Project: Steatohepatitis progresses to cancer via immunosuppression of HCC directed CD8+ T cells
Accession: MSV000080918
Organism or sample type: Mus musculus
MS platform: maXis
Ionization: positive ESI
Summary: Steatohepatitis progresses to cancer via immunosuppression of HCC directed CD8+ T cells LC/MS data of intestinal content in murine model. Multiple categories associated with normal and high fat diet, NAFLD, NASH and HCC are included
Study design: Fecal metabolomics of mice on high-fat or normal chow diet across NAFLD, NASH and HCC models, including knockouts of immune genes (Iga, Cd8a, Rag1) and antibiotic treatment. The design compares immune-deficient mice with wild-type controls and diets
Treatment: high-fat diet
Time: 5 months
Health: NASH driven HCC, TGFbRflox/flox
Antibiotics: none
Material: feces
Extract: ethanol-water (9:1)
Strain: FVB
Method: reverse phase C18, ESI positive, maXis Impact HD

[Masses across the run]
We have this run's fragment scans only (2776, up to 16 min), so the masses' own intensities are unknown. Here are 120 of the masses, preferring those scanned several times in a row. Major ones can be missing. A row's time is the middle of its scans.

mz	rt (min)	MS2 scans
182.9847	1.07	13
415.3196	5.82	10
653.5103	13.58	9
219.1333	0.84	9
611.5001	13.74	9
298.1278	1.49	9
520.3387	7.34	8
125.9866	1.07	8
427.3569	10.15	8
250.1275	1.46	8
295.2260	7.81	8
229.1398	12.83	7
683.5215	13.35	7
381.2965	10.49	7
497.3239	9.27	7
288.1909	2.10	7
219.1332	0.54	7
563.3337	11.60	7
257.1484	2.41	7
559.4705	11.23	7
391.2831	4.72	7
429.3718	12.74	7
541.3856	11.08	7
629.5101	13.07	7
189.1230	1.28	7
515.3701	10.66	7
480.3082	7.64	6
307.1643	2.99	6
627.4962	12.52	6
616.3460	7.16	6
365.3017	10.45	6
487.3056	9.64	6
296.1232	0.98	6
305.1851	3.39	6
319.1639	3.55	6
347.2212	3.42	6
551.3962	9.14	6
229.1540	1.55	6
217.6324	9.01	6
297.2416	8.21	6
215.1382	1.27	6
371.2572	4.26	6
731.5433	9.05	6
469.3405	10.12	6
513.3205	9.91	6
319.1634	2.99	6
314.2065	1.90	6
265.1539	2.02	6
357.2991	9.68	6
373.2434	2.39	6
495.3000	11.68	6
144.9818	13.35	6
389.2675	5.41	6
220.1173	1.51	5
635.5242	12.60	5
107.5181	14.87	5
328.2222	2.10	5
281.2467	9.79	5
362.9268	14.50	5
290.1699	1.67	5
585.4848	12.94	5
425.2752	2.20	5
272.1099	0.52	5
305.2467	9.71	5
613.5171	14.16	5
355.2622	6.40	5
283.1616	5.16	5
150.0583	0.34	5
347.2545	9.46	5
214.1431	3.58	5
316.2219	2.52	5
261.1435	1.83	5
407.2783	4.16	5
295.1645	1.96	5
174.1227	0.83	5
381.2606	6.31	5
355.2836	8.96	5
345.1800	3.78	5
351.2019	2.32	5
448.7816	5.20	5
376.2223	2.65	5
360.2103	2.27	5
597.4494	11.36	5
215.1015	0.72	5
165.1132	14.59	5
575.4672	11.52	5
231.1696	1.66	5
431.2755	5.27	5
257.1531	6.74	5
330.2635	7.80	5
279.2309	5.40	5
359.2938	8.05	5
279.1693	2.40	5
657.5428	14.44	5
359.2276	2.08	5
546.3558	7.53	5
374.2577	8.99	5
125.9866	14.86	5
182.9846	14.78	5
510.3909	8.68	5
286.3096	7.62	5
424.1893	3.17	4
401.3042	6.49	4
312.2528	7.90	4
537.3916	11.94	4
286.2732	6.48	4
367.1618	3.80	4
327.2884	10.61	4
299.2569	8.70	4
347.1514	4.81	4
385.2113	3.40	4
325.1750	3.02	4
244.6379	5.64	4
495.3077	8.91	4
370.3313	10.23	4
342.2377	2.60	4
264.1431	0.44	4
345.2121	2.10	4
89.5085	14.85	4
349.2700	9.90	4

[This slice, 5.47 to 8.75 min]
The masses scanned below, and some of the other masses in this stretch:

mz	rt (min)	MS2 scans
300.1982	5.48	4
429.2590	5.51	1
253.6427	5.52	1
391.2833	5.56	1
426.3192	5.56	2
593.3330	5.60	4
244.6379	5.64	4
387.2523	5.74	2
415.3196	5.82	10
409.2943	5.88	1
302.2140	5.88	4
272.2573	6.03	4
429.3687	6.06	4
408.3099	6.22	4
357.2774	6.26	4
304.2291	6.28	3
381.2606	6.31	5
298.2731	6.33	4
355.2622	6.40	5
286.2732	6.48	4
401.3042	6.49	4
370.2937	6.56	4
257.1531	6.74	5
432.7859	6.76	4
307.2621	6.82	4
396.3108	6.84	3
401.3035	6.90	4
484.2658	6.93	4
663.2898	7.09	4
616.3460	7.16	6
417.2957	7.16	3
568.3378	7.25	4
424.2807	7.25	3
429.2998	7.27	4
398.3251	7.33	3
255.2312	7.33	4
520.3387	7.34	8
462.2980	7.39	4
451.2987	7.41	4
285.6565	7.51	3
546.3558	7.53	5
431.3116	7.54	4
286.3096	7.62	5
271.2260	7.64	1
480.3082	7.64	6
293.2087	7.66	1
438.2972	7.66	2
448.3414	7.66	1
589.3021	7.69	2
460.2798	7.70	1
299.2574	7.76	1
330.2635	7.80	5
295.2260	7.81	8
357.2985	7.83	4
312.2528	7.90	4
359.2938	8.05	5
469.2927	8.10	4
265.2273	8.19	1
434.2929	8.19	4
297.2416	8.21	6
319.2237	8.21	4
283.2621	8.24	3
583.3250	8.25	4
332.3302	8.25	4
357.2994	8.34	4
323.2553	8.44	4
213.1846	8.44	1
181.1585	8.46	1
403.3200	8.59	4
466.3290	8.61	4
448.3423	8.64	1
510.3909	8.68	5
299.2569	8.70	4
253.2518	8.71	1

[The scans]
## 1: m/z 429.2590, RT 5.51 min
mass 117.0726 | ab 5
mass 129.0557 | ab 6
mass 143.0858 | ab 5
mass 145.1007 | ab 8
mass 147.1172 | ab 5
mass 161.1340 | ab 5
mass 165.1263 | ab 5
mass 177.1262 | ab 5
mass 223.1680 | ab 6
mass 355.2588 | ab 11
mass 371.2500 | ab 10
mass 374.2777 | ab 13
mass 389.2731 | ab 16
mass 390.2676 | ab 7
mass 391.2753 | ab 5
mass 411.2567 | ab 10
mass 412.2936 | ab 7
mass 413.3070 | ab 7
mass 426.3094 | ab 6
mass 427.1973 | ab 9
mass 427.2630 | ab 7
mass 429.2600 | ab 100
Ion formula C24H38NaO5+; adduct and structure open. This ion alone may not settle the call.

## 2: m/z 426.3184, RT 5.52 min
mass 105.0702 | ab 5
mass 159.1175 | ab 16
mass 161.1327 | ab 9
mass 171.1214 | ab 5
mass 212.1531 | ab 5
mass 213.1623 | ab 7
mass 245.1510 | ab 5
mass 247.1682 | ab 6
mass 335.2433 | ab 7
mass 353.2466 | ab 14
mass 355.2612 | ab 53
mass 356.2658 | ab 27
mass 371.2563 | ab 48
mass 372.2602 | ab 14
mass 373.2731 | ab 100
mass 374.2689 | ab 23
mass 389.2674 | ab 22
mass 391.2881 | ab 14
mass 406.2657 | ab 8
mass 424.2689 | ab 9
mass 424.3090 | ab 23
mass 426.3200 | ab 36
Ion formula C24H44NO5+; adduct and structure open. Class: Steroids and steroid derivatives. A better scan would help confirm this.
Assigned peaks: 105.0702 C8H9+ | 159.1175 C12H15+ | 161.1327 C12H17+ | 355.2612 C24H35O2+ | 373.2731 C24H37O3+ | 374.2689 C23H36NO3+ | 426.3200 precursor

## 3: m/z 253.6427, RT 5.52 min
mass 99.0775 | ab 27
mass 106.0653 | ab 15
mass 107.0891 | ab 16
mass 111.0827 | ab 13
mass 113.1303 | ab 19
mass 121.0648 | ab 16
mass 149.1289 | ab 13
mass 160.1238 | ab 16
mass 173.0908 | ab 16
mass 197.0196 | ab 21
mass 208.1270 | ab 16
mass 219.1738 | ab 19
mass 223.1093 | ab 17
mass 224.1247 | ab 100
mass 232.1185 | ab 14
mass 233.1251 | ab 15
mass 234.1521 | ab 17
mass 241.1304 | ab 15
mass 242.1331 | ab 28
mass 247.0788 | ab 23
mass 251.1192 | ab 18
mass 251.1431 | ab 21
Unassigned.

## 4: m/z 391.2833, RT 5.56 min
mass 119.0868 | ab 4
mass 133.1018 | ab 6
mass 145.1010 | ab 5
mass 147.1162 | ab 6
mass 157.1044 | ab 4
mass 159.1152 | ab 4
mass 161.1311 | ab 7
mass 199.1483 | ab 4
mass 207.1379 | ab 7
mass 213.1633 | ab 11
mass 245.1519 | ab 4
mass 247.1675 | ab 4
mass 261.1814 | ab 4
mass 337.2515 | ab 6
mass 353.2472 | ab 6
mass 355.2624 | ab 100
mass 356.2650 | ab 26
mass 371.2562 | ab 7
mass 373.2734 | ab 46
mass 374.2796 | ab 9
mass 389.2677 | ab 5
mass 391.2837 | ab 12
Ion formula C24H39O4+; adduct and structure open. Class: Steroids and steroid derivatives.
Assigned peaks: 133.1018 C10H13+ | 145.1010 C11H13+ | 147.1162 C11H15+ | 199.1483 C15H19+ | 207.1379 C13H19O2+ | 213.1633 C16H21+ | 337.2515 C24H33O+ | 355.2624 C24H35O2+ | 373.2734 C24H37O3+ | 391.2837 precursor

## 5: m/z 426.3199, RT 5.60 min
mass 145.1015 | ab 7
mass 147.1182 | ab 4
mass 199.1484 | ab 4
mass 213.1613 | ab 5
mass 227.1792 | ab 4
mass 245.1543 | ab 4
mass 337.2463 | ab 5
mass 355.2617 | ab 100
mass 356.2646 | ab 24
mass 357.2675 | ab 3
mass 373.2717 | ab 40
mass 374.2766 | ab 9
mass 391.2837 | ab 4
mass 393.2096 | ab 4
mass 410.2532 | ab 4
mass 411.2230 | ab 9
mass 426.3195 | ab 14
[M+NH4]+, C24H40O5, CC(CCC(=O)O)C1CCC2C3C(O)CC4CC(O)CCC4(C)C3CC(O)C12C, cholic acid [level 2]. Belongs to Lipids and lipid-like molecules / Steroids and steroid derivatives.
Assigned peaks: 145.1015 C11H13+ | 199.1484 C15H19+ | 227.1792 C17H23+ | 355.2617 C24H35O2+ | 373.2717 C24H37O3+ | 391.2837 C24H39O4+ | 426.3195 precursor

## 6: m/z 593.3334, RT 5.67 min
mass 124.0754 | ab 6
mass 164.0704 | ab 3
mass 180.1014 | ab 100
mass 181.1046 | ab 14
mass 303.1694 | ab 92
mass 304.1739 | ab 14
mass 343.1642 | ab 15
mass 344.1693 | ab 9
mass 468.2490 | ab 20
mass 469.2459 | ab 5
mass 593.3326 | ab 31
Ion C33H45N4O6+, likely [M+H]+ of C33H44N4O6; structure open. Class: Tetrapyrroles and derivatives.
Assigned peaks: 124.0754 C7H10NO+ | 180.1014 C10H14NO2+ | 303.1694 C17H23N2O3+ | 343.1642 C19H23N2O4+ | 468.2490 C26H34N3O5+ | 593.3326 precursor
Ranked candidates for C33H44N4O6 [M+H]+: 47% Urobilinogen, CCC1=C(C)C(Cc2[nH]c(Cc3[nH]c(CC4NC(=O)C(C)=C4CC)c(C)c3CCC(=O)O)c(CCC(=O)O)c2C)NC1=O | 14% CCC1=C(C)C(Cc2[nH]c(Cc3[nH]c(CC4NC(=O)C(CC)=C4C)c(C)c3CCC(=O)O)c(CCC(=O)O)c2C)NC1=O | 39% none of these

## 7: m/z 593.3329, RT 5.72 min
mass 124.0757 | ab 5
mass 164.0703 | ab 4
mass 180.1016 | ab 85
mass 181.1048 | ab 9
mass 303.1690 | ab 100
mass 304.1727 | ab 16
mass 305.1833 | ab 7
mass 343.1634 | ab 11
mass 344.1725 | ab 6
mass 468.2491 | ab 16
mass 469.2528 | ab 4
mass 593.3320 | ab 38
Ion C33H45N4O6+, likely [M+H]+ of C33H44N4O6; structure open. Class: Tetrapyrroles and derivatives.
Assigned peaks: 124.0757 C7H10NO+ | 180.1016 C10H14NO2+ | 303.1690 C17H23N2O3+ | 343.1634 C19H23N2O4+ | 468.2491 C26H34N3O5+ | 593.3320 precursor
Ranked candidates for C33H44N4O6 [M+H]+: 47% Urobilinogen, CCC1=C(C)C(Cc2[nH]c(Cc3[nH]c(CC4NC(=O)C(C)=C4CC)c(C)c3CCC(=O)O)c(CCC(=O)O)c2C)NC1=O | 14% CCC1=C(C)C(Cc2[nH]c(Cc3[nH]c(CC4NC(=O)C(CC)=C4C)c(C)c3CCC(=O)O)c(CCC(=O)O)c2C)NC1=O | 39% none of these

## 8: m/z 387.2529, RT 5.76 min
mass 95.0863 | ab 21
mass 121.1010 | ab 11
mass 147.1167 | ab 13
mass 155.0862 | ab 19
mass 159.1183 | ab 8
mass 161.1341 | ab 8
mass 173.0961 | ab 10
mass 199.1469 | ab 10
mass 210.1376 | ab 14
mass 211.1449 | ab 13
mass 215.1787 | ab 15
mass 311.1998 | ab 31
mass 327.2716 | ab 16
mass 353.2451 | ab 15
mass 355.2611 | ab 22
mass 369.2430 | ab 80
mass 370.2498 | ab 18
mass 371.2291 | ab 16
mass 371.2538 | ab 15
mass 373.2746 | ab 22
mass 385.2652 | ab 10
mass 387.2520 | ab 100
Ion formula C24H35O4+; adduct and structure open.
Assigned peaks: 95.0863 C7H11+ | 121.1010 C9H13+ | 147.1167 C11H15+ | 155.0862 C12H11+ | 173.0961 C12H13O+ | 199.1469 C15H19+ | 215.1787 C16H23+ | 311.1998 C21H27O2+ | 369.2430 C24H33O3+ | 370.2498 C24H34O3+• | 387.2520 precursor
Ranked candidates: 10% Bufalin, CC12CCC(O)CC1CCC1C2CCC2(C)C(c3ccc(=O)oc3)CCC12O as [M+H]+ | 5% CC12CCC(O)CC1CCC1C2CCC2(C)C3CCC12OC=C3C=CC(=O)O as [M+H]+ | 3% CC(CCC(=O)O)C1CCC2C3C(=O)C(O)C4CC(O)CCC4(C)C3CC(O)C12C as [M+H-2H2O]+ | 82% none of these

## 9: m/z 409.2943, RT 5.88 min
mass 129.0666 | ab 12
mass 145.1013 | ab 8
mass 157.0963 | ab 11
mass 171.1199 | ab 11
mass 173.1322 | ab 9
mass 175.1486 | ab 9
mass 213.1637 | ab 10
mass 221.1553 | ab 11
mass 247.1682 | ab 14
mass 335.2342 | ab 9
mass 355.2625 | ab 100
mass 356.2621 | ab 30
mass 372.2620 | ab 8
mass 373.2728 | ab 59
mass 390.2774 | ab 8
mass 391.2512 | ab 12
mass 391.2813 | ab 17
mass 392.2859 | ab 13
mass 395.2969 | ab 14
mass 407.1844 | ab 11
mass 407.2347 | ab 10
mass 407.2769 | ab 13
Ion formula C24H41O5+; adduct and structure open.
Assigned peaks: 145.1013 C11H13+ | 173.1322 C13H17+ | 175.1486 C13H19+ | 213.1637 C16H21+ | 247.1682 C16H23O2+ | 355.2625 C24H35O2+ | 373.2728 C24H37O3+
Ranked candidates for C24H40O5 [M+H]+: 20% cholic acid, CC(CCC(=O)O)C1CCC2C3C(O)CC4CC(O)CCC4(C)C3CC(O)C12C | 5% Muricholic acid, CC(CCC(=O)O)C1CCC2C3C(O)C(O)C4CC(O)CCC4(C)C3CCC12C | 75% none of these

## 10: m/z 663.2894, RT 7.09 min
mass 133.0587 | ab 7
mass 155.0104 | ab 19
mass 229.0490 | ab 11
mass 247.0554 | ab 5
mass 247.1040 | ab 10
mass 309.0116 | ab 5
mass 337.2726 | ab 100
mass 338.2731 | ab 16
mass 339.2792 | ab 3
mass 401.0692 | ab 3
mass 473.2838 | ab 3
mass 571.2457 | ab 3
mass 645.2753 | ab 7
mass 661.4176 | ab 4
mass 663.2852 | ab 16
Best formula C29H39FN8O9 as [M+H]+; not identified further.
Assigned peaks: 229.0490 C13H9O4+ | 645.2753 C29H38FN8O8+ | 663.2852 precursor

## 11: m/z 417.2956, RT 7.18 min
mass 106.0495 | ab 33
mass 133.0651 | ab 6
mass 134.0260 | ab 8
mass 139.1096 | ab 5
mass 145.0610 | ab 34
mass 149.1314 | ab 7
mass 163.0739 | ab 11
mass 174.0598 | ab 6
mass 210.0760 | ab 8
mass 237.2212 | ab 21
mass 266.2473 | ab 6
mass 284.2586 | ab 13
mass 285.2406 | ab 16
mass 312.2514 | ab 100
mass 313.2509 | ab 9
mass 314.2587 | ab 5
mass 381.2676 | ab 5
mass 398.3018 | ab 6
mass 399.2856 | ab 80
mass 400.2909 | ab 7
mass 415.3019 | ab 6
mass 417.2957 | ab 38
Ion C21H41N2O6+, likely [M+H]+ of C21H40N2O6; structure open. Class: Carboxylic acids and derivatives.
Assigned peaks: 106.0495 C3H8NO3+ | 133.0651 C9H9O+ | 145.0610 C5H9N2O3+ | 149.1314 C11H17+ | 210.0760 C10H12NO4+ | 237.2212 C16H29O+ | 266.2473 C17H32NO+ | 284.2586 C17H34NO2+ | 312.2514 C18H34NO3+ | 399.2856 C21H39N2O5+ | 417.2957 precursor
Ranked candidates for C21H40N2O6 [M+H]+: 20% CCCCCCCCCCCCCC(O)CC(=O)NCC(=O)NC(CO)C(=O)O (in silico) | 4% CC(C)CCCCCCCCCCC(O)CC(=O)NCC(=O)NC(CO)C(=O)O (in silico) | 76% none of these

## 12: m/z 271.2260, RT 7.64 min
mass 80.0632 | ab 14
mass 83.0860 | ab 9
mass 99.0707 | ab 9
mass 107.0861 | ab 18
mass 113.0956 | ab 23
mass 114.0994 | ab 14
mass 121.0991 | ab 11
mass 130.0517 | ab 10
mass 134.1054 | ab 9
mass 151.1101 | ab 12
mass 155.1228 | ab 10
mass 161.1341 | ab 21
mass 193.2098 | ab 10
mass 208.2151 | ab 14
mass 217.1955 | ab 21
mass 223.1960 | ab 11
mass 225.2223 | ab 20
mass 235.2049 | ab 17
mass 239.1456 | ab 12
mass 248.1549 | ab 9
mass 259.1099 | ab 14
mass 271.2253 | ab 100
Ion formula C16H31O3+; adduct and structure open.

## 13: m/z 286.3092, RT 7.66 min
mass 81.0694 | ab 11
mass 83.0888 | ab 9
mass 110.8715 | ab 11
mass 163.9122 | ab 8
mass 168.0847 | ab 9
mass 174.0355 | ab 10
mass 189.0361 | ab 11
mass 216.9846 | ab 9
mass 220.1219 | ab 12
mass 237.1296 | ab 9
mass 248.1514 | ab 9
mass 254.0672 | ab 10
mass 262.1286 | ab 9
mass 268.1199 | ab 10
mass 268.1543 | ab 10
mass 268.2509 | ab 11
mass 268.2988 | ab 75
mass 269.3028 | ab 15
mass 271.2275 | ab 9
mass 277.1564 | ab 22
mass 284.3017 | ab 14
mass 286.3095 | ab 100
Ion C18H40NO+, likely [M+H]+ of C18H39NO; structure open.

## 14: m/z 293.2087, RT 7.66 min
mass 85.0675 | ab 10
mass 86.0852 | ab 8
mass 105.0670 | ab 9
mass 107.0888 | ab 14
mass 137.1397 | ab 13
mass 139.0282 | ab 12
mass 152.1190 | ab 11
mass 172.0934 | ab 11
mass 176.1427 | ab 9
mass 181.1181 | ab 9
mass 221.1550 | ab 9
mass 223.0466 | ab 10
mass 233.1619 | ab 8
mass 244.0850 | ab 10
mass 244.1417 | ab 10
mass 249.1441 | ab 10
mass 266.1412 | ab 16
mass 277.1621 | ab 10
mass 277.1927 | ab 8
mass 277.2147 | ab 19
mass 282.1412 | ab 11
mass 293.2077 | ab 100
Ion formula C16H30NaO3+; adduct and structure open. This ion alone may not settle the call.

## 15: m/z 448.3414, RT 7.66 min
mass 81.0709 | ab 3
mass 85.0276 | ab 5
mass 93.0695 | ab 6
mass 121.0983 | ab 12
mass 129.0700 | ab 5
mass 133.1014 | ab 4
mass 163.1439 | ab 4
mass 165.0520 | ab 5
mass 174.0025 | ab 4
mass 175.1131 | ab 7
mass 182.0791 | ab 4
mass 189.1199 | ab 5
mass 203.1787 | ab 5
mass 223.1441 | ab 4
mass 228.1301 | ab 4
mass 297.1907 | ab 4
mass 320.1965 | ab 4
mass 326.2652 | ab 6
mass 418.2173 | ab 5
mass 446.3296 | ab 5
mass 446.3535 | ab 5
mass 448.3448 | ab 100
Low-mass fragments fit 163.1439 C7H19N2O2+, 133.1014 C10H13+, 129.0700 C10H9+, 93.0695 C7H9+, 85.0276 C4H5O2+.

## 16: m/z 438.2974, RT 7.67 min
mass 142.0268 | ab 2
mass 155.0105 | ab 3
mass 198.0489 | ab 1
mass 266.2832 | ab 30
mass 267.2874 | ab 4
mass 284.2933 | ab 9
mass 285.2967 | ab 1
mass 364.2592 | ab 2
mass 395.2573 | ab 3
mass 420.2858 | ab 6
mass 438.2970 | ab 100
C21H44NO6P, [M+H]+: LPE O-16:1 or an isomer (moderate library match).
Assigned peaks: 142.0268 C2H9NO4P+ | 155.0105 C3H8O5P+ | 266.2832 C18H36N+ | 284.2933 C18H38NO+ | 364.2592 C18H39NO4P+ | 420.2858 C21H43NO5P+ | 438.2970 precursor

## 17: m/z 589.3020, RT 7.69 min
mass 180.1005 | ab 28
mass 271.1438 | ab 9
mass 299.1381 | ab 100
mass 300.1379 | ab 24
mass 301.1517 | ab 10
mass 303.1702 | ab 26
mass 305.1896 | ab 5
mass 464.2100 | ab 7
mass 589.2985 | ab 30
[M+H]+ of C33H40N4O6; a weak lead is C=CC1=C(C)C(Cc2[nH]c(Cc3[nH]c(C=C4NC(=O)C(C)=C4CC)c(C)c3CCC(=O)O)c(CCC(=O)O)c2C)NC1=O or something close to it. Class: Tetrapyrroles and derivatives.
Assigned peaks: 180.1005 C8H12N4O+• | 271.1438 C16H19N2O2+ | 299.1381 C17H19N2O3+ | 300.1379 C21H18NO+ | 301.1517 C14H23NO6+• | 303.1702 C17H23N2O3+ | 305.1896 C22H25O+ | 589.2985 precursor

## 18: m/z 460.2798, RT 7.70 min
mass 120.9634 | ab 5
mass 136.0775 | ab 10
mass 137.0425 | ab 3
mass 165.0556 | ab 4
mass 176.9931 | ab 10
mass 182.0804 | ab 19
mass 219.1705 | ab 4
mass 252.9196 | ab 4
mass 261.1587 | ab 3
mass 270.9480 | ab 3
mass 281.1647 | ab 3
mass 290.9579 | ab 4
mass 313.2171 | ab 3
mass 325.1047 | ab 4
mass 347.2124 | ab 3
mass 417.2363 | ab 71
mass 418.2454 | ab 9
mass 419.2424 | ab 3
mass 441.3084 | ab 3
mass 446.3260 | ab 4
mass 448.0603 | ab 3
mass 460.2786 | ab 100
Elutes with scan 16, and the two masses fit one molecule, C21H44NO6P, as [M+H]+ there and [M+Na]+ here. A weak lead: LPE O-16:1, C21H44NO6P, [M+Na]+.
Assigned peaks: 176.9931 C3H7NaO5P+ | 182.0804 C9H12NO3+ | 261.1587 C11H27NaO3P+ | 417.2363 C19H39NaO6P+ | 460.2786 precursor

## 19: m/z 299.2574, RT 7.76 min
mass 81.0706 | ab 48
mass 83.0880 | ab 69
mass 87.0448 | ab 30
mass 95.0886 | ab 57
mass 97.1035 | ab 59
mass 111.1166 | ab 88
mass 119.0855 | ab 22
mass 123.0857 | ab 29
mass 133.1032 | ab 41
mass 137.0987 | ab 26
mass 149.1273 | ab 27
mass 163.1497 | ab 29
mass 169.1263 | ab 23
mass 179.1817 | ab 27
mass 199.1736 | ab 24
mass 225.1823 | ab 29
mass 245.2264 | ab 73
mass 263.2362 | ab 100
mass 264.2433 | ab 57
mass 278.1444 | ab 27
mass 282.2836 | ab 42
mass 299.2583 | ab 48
Ion formula C18H35O3+; adduct and structure open. Some main peaks are unassigned, so the spectrum may be mixed.

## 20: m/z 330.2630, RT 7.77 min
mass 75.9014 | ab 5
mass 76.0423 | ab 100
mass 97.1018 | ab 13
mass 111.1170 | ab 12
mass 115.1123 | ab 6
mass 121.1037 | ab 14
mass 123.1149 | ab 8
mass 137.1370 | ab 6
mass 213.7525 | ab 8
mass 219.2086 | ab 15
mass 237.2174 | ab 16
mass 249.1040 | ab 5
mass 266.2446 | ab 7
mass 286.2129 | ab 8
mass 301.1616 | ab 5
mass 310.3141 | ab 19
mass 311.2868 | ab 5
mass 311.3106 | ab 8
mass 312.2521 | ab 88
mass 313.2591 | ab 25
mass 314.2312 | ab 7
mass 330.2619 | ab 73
Ion formula C18H36NO4+; adduct and structure open. A better scan would help confirm this.

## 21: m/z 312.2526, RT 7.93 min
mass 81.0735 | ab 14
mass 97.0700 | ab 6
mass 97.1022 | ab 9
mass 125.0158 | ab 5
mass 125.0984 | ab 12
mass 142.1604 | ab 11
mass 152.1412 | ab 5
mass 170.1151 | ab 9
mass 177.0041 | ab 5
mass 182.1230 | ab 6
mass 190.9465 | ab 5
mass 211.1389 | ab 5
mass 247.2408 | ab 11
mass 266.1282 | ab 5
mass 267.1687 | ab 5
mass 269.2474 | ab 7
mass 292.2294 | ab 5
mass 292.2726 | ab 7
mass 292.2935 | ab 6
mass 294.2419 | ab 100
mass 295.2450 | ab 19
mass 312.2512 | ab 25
Ion formula C18H34NO3+; adduct and structure open.
Assigned peaks: 269.2474 C17H33O2+ | 294.2419 C18H32NO2+ | 312.2512 precursor

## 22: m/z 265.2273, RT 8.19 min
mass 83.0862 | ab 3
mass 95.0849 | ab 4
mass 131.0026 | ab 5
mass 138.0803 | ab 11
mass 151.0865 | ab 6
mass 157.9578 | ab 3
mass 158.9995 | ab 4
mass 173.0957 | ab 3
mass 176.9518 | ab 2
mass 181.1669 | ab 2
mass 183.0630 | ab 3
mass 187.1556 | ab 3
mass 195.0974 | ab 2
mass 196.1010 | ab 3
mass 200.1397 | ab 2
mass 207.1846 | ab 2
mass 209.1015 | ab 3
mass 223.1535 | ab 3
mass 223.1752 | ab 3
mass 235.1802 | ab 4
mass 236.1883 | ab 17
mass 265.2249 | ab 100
Low-mass fragments fit 151.0865 C8H11N2O+, 95.0849 C7H11+, 83.0862 C6H11+.

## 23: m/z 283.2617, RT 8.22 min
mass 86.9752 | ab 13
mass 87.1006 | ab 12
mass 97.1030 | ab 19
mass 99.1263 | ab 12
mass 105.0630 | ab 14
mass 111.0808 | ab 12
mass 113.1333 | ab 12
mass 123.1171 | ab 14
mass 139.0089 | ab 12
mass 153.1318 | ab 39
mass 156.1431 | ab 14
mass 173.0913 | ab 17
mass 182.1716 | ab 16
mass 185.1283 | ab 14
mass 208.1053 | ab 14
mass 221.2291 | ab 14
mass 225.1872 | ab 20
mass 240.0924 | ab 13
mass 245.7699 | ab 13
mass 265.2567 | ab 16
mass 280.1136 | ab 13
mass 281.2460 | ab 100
Best ion formula, uncertain: C18H35O2+. Some main peaks are unassigned, so the spectrum may be mixed.

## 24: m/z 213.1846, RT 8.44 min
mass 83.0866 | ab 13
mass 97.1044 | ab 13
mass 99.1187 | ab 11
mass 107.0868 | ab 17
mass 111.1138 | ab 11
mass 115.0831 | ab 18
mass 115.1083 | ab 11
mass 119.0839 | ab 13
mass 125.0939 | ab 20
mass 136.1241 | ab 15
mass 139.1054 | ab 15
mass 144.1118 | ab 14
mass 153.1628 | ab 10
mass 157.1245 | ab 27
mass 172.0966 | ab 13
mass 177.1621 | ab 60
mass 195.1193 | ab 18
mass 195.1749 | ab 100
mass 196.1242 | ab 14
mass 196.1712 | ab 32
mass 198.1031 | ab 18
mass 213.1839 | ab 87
Ion C13H25O2+, likely [M+H]+ of C13H24O2; structure open.

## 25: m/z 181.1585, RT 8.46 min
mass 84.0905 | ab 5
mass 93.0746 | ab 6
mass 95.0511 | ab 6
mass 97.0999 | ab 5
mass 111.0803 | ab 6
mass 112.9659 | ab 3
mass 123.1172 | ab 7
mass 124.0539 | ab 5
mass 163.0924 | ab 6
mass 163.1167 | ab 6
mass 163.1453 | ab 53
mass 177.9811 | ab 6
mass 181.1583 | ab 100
Ion C12H21O+, likely [M+H]+ of C12H20O; structure open.

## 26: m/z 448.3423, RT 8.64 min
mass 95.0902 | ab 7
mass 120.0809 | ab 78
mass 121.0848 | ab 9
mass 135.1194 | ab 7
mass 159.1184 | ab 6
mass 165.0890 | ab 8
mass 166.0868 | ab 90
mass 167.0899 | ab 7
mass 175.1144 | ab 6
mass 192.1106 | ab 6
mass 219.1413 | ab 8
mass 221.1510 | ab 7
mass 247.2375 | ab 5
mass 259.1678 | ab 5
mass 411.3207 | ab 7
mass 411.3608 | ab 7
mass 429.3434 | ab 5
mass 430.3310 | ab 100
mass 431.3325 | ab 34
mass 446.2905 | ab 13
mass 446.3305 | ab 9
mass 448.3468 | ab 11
Mass differences fit H2O to 430.3310. Ranked ion formulas (unconfirmed): C27H46NO4+, score 0.89. The first would be C27H45NO4 as [M+H]+. If C27H46NO4+: assigned ions: 430.3310 C27H44NO3+, 259.1678 C17H23O2+, 166.0868 C9H12NO2+, 120.0809 C8H10N+. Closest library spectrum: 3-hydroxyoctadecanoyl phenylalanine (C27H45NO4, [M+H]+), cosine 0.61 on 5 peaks; too weak to name it.

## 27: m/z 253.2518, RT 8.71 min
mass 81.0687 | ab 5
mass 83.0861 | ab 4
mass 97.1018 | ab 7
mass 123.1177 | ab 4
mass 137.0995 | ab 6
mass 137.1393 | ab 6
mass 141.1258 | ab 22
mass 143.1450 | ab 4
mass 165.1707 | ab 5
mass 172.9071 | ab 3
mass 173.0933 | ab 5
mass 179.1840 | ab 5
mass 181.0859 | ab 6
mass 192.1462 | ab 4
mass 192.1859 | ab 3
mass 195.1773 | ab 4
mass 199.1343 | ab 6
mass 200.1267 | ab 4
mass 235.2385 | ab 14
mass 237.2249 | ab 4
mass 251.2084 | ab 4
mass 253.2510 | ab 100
Best ion formula, uncertain: C17H33O+. May be an in-source fragment.

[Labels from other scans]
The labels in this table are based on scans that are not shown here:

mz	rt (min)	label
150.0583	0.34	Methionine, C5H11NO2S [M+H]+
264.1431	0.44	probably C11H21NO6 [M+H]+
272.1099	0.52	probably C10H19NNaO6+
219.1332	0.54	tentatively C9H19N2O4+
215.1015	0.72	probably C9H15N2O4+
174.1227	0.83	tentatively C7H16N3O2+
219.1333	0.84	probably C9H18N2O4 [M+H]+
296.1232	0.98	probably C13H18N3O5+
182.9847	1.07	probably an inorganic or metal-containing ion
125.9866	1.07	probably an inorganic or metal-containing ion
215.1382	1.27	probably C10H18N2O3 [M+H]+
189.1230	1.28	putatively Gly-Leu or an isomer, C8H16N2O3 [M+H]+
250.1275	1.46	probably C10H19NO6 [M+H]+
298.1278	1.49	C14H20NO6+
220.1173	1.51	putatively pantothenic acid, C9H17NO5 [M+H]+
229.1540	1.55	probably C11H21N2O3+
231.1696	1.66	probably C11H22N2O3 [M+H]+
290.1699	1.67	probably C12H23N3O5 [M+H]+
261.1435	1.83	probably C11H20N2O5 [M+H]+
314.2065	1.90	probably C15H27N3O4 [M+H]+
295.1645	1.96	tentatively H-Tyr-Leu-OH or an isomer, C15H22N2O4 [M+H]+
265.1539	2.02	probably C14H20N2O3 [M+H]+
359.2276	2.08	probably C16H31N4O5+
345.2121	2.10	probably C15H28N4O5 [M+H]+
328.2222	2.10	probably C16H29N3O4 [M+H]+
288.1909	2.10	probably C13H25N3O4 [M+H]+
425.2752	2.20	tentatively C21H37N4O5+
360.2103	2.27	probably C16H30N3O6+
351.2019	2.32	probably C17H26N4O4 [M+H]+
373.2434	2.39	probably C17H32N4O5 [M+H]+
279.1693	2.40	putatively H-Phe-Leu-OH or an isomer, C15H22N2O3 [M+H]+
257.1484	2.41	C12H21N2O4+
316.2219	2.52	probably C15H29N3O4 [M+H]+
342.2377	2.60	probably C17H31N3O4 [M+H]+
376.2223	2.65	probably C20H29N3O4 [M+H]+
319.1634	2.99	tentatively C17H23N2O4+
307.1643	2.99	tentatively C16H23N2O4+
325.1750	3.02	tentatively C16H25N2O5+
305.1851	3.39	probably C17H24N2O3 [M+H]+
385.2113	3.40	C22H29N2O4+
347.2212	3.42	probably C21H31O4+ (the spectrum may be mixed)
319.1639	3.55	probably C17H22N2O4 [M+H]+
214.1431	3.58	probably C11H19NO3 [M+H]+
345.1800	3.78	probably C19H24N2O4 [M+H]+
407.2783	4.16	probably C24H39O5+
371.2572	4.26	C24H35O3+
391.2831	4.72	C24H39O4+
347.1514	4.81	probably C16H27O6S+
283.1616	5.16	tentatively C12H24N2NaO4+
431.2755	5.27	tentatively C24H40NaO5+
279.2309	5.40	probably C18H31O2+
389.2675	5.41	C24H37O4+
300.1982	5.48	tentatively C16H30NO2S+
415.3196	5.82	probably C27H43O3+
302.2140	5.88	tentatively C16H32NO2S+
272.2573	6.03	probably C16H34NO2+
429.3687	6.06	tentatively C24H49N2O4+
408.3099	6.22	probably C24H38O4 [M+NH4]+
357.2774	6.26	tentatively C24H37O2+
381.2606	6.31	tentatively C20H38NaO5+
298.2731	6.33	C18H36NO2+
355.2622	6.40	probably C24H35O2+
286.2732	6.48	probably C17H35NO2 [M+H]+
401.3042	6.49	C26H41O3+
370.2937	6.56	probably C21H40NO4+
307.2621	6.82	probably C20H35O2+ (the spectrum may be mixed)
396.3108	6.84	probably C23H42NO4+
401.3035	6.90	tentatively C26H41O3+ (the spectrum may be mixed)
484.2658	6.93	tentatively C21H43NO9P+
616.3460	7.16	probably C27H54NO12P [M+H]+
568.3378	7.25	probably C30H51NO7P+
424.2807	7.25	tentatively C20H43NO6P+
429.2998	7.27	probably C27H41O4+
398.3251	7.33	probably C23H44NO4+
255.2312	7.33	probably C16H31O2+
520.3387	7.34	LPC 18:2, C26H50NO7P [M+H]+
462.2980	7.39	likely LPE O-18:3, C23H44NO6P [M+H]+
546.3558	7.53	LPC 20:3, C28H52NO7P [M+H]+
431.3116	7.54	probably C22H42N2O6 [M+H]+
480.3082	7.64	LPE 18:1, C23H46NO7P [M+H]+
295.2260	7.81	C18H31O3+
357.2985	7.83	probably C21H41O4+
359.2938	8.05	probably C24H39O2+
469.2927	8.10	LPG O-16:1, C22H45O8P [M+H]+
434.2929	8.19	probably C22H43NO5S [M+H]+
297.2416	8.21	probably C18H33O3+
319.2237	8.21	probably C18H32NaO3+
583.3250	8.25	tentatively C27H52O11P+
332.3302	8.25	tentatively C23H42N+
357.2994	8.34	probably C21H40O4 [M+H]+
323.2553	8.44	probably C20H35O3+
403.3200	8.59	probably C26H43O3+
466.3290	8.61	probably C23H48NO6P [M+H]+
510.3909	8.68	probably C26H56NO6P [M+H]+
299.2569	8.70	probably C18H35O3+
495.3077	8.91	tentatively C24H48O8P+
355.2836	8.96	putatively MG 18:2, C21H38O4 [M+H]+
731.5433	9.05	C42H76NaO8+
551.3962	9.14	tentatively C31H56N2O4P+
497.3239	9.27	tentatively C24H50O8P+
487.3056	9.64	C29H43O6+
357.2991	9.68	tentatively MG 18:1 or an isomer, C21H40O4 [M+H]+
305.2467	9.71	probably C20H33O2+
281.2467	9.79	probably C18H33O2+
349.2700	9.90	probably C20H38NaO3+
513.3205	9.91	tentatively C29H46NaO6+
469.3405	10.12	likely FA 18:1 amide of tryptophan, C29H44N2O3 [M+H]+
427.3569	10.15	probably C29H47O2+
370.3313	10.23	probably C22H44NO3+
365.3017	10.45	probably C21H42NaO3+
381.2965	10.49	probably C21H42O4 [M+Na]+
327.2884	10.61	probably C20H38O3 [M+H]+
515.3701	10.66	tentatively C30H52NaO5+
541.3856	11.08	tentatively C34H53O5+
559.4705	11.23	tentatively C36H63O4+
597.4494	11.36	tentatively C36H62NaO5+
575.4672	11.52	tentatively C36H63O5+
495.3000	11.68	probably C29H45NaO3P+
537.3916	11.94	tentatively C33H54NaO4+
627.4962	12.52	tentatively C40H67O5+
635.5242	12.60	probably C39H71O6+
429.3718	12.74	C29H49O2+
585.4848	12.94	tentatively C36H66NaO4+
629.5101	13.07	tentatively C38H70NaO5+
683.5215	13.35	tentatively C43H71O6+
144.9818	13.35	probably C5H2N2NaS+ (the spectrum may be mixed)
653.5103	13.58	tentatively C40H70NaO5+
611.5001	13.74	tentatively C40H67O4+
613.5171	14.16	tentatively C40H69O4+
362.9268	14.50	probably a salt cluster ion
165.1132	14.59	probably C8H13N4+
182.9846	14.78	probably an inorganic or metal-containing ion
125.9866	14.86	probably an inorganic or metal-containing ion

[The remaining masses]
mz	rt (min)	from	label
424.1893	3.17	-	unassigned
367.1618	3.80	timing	probably [M+Na]+ of the molecule that gives 345.1800 (C19H24N2O4)
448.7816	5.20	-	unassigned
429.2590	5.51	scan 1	probably C24H38NaO5+
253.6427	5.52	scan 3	unassigned
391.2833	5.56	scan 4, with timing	probably [M+H-H2O]+ of the molecule that gives 426.3192 (putatively cholic acid)
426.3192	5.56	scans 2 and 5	putatively cholic acid, C24H40O5 [M+NH4]+
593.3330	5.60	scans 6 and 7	probably C33H44N4O6 [M+H]+
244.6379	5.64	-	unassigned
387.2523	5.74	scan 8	C24H35O4+
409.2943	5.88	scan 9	C24H41O5+
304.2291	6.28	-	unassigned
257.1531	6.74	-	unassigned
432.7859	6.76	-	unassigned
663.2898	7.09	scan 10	probably C29H39FN8O9 [M+H]+
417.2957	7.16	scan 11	probably C21H40N2O6 [M+H]+
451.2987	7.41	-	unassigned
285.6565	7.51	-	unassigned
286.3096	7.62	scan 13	probably C18H39NO [M+H]+
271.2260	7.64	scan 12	probably C16H31O3+
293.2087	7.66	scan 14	probably C16H30NaO3+
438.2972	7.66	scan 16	tentatively LPE O-16:1 or an isomer, C21H44NO6P [M+H]+
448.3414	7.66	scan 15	unassigned
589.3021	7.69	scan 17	tentatively C=CC1=C(C)C(Cc2[nH]c(Cc3[nH]c(C=C4NC(=O)C(C)=C4CC)c(C)c3CCC(=O)O)c(CCC(=O)O)c2C)NC1=O or an isomer, C33H40N4O6 [M+H]+
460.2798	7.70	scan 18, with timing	probably [M+Na]+ of the molecule that gives 438.2972 (tentatively LPE O-16:1 or an isomer)
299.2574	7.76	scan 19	probably C18H35O3+ (the spectrum may be mixed)
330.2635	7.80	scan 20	probably C18H36NO4+
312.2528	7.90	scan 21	C18H34NO3+
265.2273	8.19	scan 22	unassigned
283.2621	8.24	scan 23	tentatively C18H35O2+ (the spectrum may be mixed)
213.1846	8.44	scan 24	probably C13H24O2 [M+H]+
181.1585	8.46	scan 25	probably C12H20O [M+H]+
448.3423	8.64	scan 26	unassigned
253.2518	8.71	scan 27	tentatively C17H33O+
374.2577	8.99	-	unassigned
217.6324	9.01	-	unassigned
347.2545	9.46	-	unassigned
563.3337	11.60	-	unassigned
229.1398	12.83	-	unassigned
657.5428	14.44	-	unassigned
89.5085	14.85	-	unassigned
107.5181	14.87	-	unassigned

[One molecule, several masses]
- At 3.78 min, 2 masses probably come from one molecule, C19H24N2O4: 345.1800 [M+H]+ and 367.1618 [M+Na]+.
- At 5.56 min, 2 masses probably come from one molecule, putatively cholic acid (C24H40O5): 426.3192 [M+NH4]+ and 391.2833 [M+H-H2O]+.
- At 7.66 min, 2 masses probably come from one molecule, tentatively LPE O-16:1 or an isomer (C21H44NO6P): 438.2972 [M+H]+ and 460.2798 [M+Na]+.